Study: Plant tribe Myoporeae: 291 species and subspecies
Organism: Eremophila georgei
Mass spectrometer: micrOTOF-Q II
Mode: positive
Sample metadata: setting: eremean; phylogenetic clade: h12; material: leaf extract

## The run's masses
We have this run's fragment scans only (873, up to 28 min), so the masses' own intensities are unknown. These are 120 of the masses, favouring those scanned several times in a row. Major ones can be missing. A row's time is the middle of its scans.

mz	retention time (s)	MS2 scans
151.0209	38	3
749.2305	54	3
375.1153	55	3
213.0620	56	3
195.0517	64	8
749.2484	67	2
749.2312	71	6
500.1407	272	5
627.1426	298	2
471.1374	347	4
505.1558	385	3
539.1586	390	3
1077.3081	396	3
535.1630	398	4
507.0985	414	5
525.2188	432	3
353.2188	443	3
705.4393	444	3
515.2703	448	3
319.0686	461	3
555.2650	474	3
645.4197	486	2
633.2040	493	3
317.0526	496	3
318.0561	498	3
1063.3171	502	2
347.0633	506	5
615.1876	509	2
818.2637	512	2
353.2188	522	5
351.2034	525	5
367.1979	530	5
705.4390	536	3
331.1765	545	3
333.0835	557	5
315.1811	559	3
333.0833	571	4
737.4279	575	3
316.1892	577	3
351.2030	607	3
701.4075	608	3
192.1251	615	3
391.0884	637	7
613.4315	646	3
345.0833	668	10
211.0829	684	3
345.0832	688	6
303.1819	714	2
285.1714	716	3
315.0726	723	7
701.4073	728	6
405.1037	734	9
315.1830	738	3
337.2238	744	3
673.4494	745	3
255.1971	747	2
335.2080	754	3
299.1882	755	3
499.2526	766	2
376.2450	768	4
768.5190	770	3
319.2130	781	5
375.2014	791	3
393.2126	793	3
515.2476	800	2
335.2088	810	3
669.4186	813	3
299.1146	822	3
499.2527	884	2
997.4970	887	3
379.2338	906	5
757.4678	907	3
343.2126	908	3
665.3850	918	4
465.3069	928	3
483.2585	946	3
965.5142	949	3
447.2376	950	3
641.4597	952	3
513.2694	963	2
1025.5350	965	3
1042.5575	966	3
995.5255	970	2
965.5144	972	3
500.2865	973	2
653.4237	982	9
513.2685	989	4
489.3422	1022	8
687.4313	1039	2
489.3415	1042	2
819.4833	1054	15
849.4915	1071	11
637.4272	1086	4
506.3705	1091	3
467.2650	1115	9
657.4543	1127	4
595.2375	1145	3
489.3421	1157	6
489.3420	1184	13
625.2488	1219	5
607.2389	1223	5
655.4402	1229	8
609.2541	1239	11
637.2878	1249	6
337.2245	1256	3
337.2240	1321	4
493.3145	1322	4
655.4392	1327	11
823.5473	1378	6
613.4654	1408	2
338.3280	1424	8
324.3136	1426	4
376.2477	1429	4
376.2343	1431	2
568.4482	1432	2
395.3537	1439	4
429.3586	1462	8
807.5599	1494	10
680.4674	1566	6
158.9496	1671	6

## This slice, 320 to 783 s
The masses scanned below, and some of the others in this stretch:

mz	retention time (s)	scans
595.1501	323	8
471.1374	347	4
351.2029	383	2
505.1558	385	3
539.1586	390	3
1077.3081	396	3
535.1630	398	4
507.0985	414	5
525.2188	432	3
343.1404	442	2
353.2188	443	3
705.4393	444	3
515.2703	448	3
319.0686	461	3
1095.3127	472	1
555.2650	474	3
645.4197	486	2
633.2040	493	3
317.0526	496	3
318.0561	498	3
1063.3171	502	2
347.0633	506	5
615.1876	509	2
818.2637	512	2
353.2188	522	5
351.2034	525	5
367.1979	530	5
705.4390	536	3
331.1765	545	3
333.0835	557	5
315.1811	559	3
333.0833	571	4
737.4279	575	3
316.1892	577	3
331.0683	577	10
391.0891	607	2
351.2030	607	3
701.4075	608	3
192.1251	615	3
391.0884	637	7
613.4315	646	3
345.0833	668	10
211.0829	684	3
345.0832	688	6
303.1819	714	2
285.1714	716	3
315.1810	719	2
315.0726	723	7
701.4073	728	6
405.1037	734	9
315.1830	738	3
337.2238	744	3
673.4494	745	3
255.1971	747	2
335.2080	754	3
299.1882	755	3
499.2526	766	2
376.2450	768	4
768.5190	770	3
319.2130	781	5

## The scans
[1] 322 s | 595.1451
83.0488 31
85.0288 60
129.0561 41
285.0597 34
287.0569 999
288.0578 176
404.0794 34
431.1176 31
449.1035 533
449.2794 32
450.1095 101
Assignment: Ion C30H27O13+, likely [M+H]+ of C30H26O13; structure open. Likely class: Flavonoids.
Annotated peaks: 85.0288 C4H5O2+ | 129.0561 C6H9O3+ | 287.0569 C15H11O6+
Candidates for C30H26O13 [M+H]+, with the chance of each: Tiliroside, O=C(C=Cc1ccc(O)cc1)OCC1OC(Oc2c(-c3ccc(O)cc3)oc3cc(O)cc(O)c3c2=O)C(O)C(O)C1O 0.10 | buddlenoid A, O=C(C=Cc1ccc(O)cc1)OCC1OC(Oc2cc(O)c3c(=O)c(O)c(-c4ccc(O)cc4)oc3c2)C(O)C(O)C1O 0.05 | O=C(C=Cc1ccc(O)cc1)OCC1OC(Oc2cc3c(O)cc(=O)cc-3oc2-c2ccc(O)c(O)c2)C(O)C(O)C1O 0.04 | 7-O-(4-Hydroxycinnamoyl) astragalin, O=C(C=Cc1ccc(O)cc1)Oc1cc(O)c2c(=O)c(OC3OC(CO)C(O)C(O)C3O)c(-c3ccc(O)cc3)oc2c1 0.03 | other 0.78

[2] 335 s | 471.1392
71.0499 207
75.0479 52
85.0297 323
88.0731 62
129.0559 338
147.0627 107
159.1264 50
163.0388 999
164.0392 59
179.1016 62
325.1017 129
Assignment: Reads as metal adduct ion.

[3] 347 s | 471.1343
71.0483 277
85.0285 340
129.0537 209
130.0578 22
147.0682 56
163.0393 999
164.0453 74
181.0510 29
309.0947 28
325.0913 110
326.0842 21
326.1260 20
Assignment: Reads as metal adduct ion.

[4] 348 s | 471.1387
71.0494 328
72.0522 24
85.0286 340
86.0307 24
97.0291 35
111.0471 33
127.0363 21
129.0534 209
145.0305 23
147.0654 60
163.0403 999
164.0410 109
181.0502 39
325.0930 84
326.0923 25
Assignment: Reads as metal adduct ion.

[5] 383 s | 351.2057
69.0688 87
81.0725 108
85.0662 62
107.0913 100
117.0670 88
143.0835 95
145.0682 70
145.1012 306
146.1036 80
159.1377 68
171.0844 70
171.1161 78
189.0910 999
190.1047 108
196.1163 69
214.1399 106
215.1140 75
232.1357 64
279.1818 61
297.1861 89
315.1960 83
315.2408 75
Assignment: Ion formula probably C22H27N2O2+.
Annotated peaks: 69.0688 C5H9+ | 85.0662 C5H9O+ | 117.0670 C4H9N2O2+ | 143.0835 C11H11+ | 145.1012 C11H13+ | 159.1377 C9H19O2+ | 171.1161 C13H15+ | 189.0910 C12H13O2+ | 232.1357 C14H18NO2+ | 297.1861 C20H25O2+ (loss of C2H2N2)

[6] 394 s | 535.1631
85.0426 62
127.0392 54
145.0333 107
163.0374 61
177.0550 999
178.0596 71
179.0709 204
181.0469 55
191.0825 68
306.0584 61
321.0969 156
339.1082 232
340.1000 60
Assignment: Ion C22H31O15+, likely [M+H]+ of C22H30O15; structure open.
Annotated peaks: 127.0392 C6H7O3+ | 163.0374 C9H7O3+ | 177.0550 C10H9O3+ | 179.0709 C10H11O3+ | 321.0969 C16H17O7+ | 339.1082 C16H19O8+
Candidates for C22H30O15 [M+H]+, with the chance of each: COc1ccc(C=CC(=O)OCC2OC(OCC(O)C(O)C(O)C(O)C(=O)O)C(O)C(O)C2O)cc1O (in silico) 0.13 | other 0.87

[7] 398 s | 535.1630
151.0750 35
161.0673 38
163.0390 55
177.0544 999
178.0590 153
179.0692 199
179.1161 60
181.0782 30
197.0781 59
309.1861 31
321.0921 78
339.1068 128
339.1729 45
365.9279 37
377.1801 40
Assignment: Ion C22H31O15+, likely [M+H]+ of C22H30O15; structure open.
Annotated peaks: 163.0390 C9H7O3+ | 177.0544 C10H9O3+ | 179.0692 C10H11O3+ | 339.1068 C16H19O8+
Candidates for C22H30O15 [M+H]+, with the chance of each: COc1ccc(C=CC(=O)OCC2OC(OCC(O)C(O)C(O)C(O)C(=O)O)C(O)C(O)C2O)cc1O (in silico) 0.13 | other 0.87

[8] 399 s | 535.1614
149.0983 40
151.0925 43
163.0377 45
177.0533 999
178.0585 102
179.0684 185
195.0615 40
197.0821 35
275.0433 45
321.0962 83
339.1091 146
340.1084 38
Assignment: Ion C22H31O15+, likely [M+H]+ of C22H30O15; structure open.
Annotated peaks: 163.0377 C9H7O3+ | 177.0533 C10H9O3+ | 179.0684 C10H11O3+ | 321.0962 C16H17O7+ | 339.1091 C16H19O8+
Candidates for C22H30O15 [M+H]+, with the chance of each: COc1ccc(C=CC(=O)OCC2OC(OCC(O)C(O)C(O)C(O)C(=O)O)C(O)C(O)C2O)cc1O (in silico) 0.13 | other 0.87

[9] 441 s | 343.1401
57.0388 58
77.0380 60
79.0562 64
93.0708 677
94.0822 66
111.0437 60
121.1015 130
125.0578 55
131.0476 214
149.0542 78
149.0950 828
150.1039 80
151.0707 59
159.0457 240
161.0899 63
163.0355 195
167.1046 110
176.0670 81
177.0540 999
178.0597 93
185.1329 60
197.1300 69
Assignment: Ion formula probably C16H23O8+. A better scan would help confirm this.
Annotated peaks: 77.0380 C6H5+ | 93.0708 C7H9+ | 111.0437 C6H7O2+ | 121.1015 C9H13+ | 125.0578 C7H9O2+ | 131.0476 C9H7O+ | 149.0950 C10H13O+ | 159.0457 C10H7O2+ | 167.1046 C10H15O2+ | 177.0540 C10H9O3+ | 185.1329 C14H17+ | 197.1300 C15H17+

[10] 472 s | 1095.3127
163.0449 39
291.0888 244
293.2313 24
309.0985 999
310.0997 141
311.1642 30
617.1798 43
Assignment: Ion formula probably C49H59O28+.
Annotated peaks: 309.0985 C15H17O7+

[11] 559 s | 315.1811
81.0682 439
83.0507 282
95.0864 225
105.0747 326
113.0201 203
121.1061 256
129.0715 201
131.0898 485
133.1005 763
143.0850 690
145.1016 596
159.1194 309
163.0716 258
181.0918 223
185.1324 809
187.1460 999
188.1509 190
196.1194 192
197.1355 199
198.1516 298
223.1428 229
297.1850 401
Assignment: Ion formula probably C16H27O6+.
Annotated peaks: 81.0682 C6H9+ | 83.0507 C5H7O+ | 95.0864 C7H11+ | 129.0715 C10H9+ | 133.1005 C10H13+ | 143.0850 C11H11+ | 145.1016 C11H13+ | 185.1324 C14H17+ | 187.1460 C14H19+

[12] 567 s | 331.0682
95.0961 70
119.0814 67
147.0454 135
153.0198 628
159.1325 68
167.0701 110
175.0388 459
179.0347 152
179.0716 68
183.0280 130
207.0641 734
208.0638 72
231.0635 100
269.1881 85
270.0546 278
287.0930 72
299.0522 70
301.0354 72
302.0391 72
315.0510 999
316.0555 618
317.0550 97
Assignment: Reads as metal adduct ion.

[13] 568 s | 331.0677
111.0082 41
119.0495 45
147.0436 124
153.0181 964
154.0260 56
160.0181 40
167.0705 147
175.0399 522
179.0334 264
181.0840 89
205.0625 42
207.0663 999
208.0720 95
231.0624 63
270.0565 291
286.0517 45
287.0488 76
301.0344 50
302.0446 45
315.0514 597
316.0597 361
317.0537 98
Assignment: Reads as metal adduct ion.

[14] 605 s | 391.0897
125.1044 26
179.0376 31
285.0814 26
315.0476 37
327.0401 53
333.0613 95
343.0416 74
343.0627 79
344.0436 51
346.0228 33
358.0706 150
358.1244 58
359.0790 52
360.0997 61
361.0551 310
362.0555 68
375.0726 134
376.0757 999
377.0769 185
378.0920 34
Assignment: Reads as metal adduct ion.

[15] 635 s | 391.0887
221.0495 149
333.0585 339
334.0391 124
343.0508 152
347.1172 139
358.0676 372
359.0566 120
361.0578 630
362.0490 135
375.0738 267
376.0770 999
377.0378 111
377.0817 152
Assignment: Reads as metal adduct ion.

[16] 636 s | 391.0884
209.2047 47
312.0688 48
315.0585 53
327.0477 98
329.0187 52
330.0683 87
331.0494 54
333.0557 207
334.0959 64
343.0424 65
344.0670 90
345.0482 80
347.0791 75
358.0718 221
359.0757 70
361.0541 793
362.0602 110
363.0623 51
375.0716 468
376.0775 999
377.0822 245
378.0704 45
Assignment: Reads as metal adduct ion.

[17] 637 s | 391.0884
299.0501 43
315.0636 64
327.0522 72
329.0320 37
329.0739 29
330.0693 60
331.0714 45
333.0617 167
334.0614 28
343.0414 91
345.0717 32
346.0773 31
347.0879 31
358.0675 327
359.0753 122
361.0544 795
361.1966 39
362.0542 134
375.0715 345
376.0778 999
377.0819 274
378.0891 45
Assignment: Reads as metal adduct ion.

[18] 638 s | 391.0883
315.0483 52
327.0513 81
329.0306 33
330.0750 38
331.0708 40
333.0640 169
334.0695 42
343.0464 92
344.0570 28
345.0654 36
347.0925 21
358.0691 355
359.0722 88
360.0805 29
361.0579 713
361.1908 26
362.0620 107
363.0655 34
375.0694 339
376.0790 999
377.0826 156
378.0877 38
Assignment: Reads as metal adduct ion.

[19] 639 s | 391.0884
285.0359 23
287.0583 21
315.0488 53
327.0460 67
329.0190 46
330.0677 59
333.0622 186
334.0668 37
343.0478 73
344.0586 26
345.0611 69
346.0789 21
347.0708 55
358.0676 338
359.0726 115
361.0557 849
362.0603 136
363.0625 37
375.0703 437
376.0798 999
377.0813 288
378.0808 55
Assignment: Reads as metal adduct ion.

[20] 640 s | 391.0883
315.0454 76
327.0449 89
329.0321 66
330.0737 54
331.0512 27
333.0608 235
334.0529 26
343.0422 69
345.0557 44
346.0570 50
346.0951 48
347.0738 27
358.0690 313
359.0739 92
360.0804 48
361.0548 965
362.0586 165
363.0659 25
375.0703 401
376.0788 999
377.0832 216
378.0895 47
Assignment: Reads as metal adduct ion.

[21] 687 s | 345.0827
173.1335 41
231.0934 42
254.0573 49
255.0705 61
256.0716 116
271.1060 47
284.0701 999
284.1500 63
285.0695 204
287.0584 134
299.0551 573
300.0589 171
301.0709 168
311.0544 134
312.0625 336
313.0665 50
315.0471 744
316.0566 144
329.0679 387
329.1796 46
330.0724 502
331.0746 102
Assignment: Reads as metal adduct ion.

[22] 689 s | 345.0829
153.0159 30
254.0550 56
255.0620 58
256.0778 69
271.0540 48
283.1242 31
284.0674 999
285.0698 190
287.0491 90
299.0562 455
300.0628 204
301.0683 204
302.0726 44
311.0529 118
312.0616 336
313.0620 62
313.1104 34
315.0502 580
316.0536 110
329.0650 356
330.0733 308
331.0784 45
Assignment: Reads as metal adduct ion.

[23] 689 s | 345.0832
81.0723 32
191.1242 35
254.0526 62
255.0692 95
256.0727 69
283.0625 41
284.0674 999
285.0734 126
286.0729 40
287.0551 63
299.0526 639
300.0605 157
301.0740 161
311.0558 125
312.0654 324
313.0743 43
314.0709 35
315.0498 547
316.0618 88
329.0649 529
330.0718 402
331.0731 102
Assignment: Reads as metal adduct ion.

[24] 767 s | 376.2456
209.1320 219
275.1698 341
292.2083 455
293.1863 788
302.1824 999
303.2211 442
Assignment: Ion formula probably C22H34NO4+. A better scan would help confirm this.
Annotated peaks: 292.2083 C21H26N+ | 293.1863 C21H25O+

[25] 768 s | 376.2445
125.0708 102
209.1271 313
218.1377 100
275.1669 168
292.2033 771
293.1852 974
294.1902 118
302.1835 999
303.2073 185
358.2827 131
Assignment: Ion formula probably C22H34NO4+. A better scan would help confirm this.

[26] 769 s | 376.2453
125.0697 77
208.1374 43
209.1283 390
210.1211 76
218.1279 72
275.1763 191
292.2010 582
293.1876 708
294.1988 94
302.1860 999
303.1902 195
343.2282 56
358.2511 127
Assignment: Ion formula probably C22H34NO4+. A better scan would help confirm this.
Annotated peaks: 275.1763 C21H23+ | 293.1876 C21H25O+

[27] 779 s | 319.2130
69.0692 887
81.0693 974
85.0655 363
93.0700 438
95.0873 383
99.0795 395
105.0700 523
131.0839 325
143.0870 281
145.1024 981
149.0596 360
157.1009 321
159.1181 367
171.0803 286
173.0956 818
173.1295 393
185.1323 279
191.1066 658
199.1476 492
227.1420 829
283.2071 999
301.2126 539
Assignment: Ion formula probably C16H31O6+. The call may need more than this one scan.
Annotated peaks: 69.0692 C5H9+ | 81.0693 C6H9+ | 85.0655 C5H9O+ | 93.0700 C7H9+ | 99.0795 C6H11O+ | 105.0700 C8H9+ | 131.0839 C10H11+ | 143.0870 C11H11+ | 145.1024 C11H13+ | 149.0596 C9H9O2+ | 157.1009 C12H13+ | 159.1181 C12H15+ | 171.0803 C12H11O+ | 173.0956 C12H13O+ | 185.1323 C14H17+ | 199.1476 C15H19+

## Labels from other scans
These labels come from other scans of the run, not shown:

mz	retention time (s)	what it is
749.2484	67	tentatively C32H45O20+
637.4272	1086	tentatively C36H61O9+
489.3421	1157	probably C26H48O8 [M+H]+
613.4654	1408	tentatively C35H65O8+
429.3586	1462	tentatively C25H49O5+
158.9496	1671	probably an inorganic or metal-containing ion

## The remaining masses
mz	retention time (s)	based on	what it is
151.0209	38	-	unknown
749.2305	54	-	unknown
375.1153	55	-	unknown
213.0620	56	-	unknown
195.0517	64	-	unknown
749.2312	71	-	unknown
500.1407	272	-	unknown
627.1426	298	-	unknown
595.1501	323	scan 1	probably C30H26O13 [M+H]+
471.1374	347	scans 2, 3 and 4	probably a metal adduct ion
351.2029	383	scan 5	tentatively C22H27N2O2+
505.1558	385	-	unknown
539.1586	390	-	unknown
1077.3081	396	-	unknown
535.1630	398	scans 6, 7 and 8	probably C22H30O15 [M+H]+
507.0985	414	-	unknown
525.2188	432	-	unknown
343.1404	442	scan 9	tentatively C16H23O8+
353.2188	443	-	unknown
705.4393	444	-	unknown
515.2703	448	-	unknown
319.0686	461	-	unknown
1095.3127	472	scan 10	tentatively C49H59O28+
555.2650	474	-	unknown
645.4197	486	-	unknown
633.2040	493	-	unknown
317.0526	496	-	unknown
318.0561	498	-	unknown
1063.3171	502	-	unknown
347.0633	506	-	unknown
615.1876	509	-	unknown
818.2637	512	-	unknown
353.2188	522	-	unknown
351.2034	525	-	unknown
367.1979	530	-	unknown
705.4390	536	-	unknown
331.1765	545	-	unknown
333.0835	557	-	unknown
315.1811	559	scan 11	tentatively C16H27O6+
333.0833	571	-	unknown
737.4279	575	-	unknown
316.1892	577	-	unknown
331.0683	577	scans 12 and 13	probably a metal adduct ion
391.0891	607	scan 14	probably a metal adduct ion
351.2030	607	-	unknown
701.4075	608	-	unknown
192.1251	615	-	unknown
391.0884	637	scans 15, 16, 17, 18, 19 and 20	probably a metal adduct ion
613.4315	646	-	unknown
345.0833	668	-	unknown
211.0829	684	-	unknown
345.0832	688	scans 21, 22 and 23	probably a metal adduct ion
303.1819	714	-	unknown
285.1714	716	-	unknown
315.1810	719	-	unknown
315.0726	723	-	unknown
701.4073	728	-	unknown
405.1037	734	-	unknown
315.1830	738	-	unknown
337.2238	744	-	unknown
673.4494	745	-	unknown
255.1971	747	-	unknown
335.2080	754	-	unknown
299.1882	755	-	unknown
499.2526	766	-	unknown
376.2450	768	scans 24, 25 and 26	tentatively C22H34NO4+
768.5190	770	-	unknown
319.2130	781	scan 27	tentatively C16H31O6+
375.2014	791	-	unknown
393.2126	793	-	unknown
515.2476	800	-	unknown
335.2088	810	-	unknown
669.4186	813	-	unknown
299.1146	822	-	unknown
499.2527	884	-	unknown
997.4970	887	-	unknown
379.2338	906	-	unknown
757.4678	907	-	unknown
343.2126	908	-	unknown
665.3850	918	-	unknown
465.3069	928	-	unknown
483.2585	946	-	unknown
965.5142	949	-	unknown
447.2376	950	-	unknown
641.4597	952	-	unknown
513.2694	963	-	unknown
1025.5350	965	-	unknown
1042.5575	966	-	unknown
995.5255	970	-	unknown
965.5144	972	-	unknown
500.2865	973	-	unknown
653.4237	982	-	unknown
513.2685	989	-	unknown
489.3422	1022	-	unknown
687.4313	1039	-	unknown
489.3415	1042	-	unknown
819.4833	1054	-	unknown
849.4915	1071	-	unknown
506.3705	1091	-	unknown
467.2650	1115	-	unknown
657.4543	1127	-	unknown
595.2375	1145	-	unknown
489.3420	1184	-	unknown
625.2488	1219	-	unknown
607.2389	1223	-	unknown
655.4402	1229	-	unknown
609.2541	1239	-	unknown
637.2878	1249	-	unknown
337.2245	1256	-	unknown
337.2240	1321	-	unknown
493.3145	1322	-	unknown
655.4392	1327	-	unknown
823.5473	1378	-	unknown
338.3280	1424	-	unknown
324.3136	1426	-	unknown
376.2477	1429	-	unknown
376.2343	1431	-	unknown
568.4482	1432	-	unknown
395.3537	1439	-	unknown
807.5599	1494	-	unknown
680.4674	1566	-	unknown